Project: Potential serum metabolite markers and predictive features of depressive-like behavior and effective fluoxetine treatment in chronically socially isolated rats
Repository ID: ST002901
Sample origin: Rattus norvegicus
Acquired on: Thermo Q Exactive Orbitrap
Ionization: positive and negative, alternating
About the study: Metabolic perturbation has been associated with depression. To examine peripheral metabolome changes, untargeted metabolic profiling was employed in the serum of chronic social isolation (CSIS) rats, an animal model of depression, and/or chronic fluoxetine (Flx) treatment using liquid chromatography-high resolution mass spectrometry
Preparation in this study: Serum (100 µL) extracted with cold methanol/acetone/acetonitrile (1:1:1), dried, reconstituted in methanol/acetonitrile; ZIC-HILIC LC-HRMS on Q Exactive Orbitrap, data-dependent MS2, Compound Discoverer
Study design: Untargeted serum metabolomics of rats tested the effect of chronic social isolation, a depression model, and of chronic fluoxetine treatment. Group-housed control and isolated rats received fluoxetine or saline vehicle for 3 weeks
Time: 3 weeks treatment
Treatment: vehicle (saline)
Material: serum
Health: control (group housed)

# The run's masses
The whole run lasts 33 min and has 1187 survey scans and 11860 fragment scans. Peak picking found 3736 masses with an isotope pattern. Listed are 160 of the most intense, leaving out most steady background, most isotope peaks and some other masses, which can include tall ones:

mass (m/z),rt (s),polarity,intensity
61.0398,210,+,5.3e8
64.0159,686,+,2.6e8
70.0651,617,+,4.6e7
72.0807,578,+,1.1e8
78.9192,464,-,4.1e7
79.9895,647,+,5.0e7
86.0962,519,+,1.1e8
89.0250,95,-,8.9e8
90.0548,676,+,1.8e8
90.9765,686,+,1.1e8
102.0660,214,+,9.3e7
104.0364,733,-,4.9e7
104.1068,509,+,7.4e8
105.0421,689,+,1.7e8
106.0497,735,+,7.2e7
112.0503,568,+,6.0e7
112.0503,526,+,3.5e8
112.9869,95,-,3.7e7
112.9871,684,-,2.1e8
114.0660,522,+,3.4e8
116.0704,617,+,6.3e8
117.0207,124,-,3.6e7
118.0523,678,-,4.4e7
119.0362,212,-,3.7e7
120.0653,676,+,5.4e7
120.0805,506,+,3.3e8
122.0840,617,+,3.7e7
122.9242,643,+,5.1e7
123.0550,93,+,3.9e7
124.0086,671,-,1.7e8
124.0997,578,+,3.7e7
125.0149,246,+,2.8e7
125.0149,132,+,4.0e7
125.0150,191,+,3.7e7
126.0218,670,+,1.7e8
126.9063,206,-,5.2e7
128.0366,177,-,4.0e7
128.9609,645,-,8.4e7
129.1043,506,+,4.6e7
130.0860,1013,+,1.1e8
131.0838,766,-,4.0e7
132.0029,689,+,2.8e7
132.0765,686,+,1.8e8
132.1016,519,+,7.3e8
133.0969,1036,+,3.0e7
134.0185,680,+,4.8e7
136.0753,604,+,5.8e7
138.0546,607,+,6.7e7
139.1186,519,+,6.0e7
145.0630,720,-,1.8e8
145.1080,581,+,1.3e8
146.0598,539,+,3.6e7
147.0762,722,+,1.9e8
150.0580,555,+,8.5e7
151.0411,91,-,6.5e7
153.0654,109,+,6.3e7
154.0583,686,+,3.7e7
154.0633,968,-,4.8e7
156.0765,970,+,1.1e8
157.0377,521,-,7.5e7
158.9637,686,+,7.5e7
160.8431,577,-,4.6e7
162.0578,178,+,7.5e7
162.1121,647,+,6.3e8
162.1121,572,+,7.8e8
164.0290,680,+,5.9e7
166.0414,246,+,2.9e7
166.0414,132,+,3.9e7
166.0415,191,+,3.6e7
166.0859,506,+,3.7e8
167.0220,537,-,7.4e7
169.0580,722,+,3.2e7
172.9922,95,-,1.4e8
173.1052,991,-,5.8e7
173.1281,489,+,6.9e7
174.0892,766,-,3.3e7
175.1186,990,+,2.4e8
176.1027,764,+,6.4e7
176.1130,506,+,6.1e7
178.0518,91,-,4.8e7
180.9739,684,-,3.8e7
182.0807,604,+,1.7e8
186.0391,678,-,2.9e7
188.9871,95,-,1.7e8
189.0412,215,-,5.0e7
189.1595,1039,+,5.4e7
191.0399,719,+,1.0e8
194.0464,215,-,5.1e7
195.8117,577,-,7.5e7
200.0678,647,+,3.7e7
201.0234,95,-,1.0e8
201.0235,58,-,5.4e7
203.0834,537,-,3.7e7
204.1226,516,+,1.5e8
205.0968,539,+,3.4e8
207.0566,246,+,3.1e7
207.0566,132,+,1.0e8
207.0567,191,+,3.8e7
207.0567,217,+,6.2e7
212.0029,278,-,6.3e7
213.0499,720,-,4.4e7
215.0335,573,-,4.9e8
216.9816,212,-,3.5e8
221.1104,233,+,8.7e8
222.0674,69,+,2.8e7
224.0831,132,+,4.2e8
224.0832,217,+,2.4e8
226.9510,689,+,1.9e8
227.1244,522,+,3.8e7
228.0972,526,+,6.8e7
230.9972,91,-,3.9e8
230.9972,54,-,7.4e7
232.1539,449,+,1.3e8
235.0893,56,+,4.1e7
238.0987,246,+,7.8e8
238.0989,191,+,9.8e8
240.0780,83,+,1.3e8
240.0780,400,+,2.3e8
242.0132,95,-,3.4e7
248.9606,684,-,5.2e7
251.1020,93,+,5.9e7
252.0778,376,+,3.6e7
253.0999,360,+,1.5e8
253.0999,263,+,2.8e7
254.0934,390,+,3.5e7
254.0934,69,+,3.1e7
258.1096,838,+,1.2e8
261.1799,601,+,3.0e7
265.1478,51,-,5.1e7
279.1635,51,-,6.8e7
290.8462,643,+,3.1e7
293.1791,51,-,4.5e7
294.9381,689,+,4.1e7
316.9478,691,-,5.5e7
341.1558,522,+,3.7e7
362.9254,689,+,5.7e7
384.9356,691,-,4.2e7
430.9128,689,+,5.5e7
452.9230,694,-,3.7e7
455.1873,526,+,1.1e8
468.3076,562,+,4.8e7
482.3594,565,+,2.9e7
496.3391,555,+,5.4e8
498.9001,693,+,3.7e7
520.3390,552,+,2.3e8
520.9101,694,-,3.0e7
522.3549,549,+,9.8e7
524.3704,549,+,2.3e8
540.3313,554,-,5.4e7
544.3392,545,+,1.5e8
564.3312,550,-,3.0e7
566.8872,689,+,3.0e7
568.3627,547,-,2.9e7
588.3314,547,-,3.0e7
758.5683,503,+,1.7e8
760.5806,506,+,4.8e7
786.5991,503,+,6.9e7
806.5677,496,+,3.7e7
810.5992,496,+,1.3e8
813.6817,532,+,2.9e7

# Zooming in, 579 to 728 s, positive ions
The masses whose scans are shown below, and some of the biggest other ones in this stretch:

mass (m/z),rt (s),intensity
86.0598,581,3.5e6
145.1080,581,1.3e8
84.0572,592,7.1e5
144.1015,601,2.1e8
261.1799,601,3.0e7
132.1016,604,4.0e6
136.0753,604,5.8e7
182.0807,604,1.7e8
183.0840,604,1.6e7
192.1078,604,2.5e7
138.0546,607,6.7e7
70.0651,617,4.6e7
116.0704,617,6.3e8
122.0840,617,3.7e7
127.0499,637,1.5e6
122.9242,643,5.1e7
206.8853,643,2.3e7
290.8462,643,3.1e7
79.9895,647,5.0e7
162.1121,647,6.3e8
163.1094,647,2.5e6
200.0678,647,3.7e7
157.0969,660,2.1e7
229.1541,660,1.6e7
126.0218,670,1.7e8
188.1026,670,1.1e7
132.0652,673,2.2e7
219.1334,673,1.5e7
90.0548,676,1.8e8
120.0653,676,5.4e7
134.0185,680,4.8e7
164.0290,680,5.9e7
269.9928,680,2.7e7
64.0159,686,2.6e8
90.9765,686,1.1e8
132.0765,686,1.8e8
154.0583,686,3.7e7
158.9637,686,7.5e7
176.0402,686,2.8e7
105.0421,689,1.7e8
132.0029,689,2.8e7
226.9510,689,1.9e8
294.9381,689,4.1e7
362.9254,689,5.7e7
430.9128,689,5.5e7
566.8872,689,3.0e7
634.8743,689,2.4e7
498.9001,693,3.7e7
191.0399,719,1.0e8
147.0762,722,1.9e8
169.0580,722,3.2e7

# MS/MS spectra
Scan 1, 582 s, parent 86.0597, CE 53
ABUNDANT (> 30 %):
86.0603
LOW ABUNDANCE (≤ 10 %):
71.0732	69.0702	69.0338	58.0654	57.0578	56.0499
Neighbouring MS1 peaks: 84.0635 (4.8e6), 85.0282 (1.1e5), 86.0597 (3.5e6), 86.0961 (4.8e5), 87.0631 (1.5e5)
Tentative composition C4H8NO+.

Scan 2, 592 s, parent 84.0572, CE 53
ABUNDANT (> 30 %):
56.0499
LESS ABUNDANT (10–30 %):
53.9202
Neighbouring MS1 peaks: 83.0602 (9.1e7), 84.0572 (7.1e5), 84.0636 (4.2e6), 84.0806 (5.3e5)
Ion C3H6N3+, likely [M+H]+ of C3H5N3; structure open. The spectrum may be mixed.

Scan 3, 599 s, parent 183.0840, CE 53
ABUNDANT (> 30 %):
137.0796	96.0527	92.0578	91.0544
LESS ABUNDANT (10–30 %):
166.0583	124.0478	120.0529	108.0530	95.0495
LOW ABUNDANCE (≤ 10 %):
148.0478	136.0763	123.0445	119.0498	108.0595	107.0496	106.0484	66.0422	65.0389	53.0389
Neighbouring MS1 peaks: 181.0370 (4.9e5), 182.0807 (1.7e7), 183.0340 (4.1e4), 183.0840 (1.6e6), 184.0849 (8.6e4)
Composition C9H12NO3+; not identified further. The selected precursor is its M+1 isotope peak.

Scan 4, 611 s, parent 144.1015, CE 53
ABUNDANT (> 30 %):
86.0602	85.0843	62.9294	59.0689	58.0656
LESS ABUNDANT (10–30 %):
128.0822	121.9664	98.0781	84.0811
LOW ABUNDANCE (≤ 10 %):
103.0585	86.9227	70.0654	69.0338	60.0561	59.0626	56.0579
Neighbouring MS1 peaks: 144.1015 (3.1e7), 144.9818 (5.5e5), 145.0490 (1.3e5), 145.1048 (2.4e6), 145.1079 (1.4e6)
Composition C7H14NO2+; not identified further.

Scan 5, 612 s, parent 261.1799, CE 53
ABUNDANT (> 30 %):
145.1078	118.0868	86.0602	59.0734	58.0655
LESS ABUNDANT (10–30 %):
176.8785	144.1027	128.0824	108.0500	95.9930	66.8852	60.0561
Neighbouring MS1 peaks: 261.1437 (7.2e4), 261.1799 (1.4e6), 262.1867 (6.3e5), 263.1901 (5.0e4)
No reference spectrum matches. No formula scored well.

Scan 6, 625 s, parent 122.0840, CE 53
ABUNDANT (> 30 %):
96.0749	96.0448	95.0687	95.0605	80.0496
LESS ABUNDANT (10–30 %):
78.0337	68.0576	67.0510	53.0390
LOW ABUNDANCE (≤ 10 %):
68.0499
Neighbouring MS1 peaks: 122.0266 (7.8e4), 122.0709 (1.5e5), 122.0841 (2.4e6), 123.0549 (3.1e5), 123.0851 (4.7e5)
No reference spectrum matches. No formula scored well.

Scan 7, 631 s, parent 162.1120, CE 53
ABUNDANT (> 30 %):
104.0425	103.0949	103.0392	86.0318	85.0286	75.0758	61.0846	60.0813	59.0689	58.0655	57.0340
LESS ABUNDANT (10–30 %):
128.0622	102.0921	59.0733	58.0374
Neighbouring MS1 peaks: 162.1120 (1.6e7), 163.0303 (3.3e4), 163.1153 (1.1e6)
Composition C7H16NO3+; not identified further. Much of the strong signal is not assigned to this ion.

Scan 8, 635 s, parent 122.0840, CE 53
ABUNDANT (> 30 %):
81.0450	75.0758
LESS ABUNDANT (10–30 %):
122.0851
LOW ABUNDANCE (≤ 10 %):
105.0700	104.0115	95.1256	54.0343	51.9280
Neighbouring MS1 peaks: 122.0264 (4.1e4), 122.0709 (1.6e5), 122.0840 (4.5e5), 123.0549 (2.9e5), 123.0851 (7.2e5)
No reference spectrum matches. No formula scored well.

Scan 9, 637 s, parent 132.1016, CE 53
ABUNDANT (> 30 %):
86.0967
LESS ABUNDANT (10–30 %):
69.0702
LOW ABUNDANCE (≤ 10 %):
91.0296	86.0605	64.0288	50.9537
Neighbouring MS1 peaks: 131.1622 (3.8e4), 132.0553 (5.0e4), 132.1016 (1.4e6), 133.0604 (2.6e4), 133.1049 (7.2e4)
[M+H]+ of C6H13NO2; a weak lead is Isoleucine, CCC(C)C(N)C(=O)O or something close to it.
Ranked candidates for C6H13NO2 [M+H]+: Isoleucine, CCC(C)C(N)C(=O)O (0.26); Leucine, CC(C)CC(N)C(=O)O (0.09); Norleucine, CCCCC(N)C(=O)O (0.03); other (0.62)

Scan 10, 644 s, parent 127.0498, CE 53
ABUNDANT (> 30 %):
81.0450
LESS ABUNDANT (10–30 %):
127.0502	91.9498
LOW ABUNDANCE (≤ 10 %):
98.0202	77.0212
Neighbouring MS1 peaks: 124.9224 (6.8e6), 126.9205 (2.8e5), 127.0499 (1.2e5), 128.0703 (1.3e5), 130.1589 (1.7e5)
Ion C5H7N2O2+, likely [M+H]+ of C5H6N2O2; structure open. The spectrum may be mixed.

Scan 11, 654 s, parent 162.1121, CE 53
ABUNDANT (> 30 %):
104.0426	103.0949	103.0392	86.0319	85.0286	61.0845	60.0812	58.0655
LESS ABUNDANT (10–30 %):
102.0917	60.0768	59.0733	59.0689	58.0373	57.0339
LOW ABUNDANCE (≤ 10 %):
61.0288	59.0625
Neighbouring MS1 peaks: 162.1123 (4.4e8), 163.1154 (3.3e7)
Composition C7H16NO3+; not identified further. Much of the strong signal is not assigned to this ion.

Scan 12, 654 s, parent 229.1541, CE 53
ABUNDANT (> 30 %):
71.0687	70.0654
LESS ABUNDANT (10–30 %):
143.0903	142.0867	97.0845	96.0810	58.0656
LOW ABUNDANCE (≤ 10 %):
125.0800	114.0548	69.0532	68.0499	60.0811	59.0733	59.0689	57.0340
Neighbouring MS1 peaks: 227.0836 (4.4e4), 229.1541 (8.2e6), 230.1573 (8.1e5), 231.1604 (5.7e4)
Likely Tmap, CC(C(=O)N1CCCC1C(=O)[O-])[N+](C)(C)C (C11H21N2O3, [M]+).
Ranked candidates for C11H20N2O3 [M]+: Tmap, CC(C(=O)N1CCCC1C(=O)[O-])[N+](C)(C)C (0.75); other (0.25)

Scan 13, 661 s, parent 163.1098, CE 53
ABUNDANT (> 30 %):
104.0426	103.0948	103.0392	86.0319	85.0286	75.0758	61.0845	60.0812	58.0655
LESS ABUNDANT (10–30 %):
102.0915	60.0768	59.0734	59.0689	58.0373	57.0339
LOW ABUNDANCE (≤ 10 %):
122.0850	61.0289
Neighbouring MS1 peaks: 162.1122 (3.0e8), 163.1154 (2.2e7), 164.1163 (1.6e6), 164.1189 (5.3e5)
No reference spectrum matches. No formula scored well. The spectrum may be mixed.

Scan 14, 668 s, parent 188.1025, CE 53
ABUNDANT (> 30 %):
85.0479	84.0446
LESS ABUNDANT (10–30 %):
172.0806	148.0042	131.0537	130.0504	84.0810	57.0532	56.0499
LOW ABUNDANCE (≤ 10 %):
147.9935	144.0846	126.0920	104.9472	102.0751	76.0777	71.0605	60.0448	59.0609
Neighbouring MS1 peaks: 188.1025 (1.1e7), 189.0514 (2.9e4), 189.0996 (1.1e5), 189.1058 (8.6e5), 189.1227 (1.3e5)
Composition C7H14N3O3+; not identified further. A better scan would help confirm this.

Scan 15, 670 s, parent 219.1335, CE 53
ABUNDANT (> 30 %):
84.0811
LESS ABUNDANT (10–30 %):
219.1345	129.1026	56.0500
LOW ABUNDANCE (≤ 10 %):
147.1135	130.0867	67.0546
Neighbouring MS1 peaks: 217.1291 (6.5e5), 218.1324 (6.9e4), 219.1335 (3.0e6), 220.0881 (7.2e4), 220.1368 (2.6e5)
Ion C9H19N2O4+, likely [M+H]+ of C9H18N2O4; structure open. Class: Carboxylic acids and derivatives.

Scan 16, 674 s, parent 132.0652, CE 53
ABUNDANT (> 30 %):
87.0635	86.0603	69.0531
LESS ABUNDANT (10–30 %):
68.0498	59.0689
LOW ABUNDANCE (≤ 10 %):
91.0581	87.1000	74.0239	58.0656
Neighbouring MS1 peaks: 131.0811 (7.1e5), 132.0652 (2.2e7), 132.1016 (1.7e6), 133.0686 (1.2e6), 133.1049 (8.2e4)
Composition C5H10NO3+; not identified further. Much of the strong signal is not assigned to this ion.

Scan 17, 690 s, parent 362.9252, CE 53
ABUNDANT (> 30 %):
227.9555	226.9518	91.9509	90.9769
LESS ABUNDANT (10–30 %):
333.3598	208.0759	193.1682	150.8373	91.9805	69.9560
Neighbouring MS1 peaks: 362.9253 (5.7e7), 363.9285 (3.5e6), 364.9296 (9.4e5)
Reads as salt cluster ion.

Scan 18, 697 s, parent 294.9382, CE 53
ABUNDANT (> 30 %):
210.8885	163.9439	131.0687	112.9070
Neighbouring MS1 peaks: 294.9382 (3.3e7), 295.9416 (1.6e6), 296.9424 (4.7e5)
Reads as salt cluster ion.

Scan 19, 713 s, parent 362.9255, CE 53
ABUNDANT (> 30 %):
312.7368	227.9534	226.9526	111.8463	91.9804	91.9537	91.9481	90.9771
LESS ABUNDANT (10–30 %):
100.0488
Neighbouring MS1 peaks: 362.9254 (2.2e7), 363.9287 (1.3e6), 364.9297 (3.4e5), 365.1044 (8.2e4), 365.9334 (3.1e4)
Reads as salt cluster ion.

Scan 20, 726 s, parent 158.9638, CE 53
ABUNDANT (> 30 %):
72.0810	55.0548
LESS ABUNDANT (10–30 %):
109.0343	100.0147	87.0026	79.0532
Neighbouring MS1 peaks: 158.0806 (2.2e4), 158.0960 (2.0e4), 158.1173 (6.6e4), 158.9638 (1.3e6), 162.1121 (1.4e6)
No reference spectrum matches. No formula scored well.

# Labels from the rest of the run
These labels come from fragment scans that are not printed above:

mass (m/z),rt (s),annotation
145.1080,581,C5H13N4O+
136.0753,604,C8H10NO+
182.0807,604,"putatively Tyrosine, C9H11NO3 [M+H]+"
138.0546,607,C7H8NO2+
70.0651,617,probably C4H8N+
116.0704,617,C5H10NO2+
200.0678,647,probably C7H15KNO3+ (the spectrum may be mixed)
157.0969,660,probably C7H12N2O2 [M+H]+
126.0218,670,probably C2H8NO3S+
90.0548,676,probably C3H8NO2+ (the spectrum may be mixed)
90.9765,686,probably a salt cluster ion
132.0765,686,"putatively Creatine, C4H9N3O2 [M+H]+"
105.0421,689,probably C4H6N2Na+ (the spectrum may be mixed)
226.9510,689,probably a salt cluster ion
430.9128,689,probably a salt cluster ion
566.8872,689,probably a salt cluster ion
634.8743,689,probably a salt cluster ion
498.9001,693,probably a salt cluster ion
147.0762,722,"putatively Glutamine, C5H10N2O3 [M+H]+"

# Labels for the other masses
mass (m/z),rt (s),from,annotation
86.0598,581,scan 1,tentatively C4H8NO+
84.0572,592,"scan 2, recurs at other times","probably C3H5N3 [M+H]+ (the spectrum may be mixed) (perhaps background, or a peak's tail)"
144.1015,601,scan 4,probably C7H14NO2+
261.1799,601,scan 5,unknown
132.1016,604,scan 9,"tentatively Isoleucine or an isomer, C6H13NO2 [M+H]+"
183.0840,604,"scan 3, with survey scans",probably an isotope peak of 182.0807
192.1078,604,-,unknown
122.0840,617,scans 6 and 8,unknown
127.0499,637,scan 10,probably C5H6N2O2 [M+H]+ (the spectrum may be mixed)
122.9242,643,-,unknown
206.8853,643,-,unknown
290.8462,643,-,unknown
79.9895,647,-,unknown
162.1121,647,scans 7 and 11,probably C7H16NO3+ (the spectrum may be mixed)
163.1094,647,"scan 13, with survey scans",probably an isotope peak of 162.1121
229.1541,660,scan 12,"likely Tmap, C11H21N2O3 [M]+"
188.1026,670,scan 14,probably C7H14N3O3+
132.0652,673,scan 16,probably C5H10NO3+ (the spectrum may be mixed)
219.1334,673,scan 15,probably C9H18N2O4 [M+H]+
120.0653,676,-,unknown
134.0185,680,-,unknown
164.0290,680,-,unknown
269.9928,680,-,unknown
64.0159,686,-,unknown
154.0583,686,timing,probably [M+Na]+ of the molecule that gives 132.0765 (putatively Creatine)
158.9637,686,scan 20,unknown
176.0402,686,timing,probably [M+2Na-H]+ of the molecule that gives 132.0765 (putatively Creatine)
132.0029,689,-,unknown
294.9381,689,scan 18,probably a salt cluster ion
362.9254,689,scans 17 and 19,probably a salt cluster ion
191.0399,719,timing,probably [M+2Na-H]+ of the molecule that gives 147.0762 (putatively Glutamine)
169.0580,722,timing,probably [M+Na]+ of the molecule that gives 147.0762 (putatively Glutamine)

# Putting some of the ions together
- At 686 s, 3 masses probably come from one molecule, putatively Creatine (C4H9N3O2): 132.0765 [M+H]+, 154.0583 [M+Na]+ and 176.0402 [M+2Na-H]+.
- At 722 s, 3 masses probably come from one molecule, putatively Glutamine (C5H10N2O3): 147.0762 [M+H]+, 169.0580 [M+Na]+ and 191.0399 [M+2Na-H]+.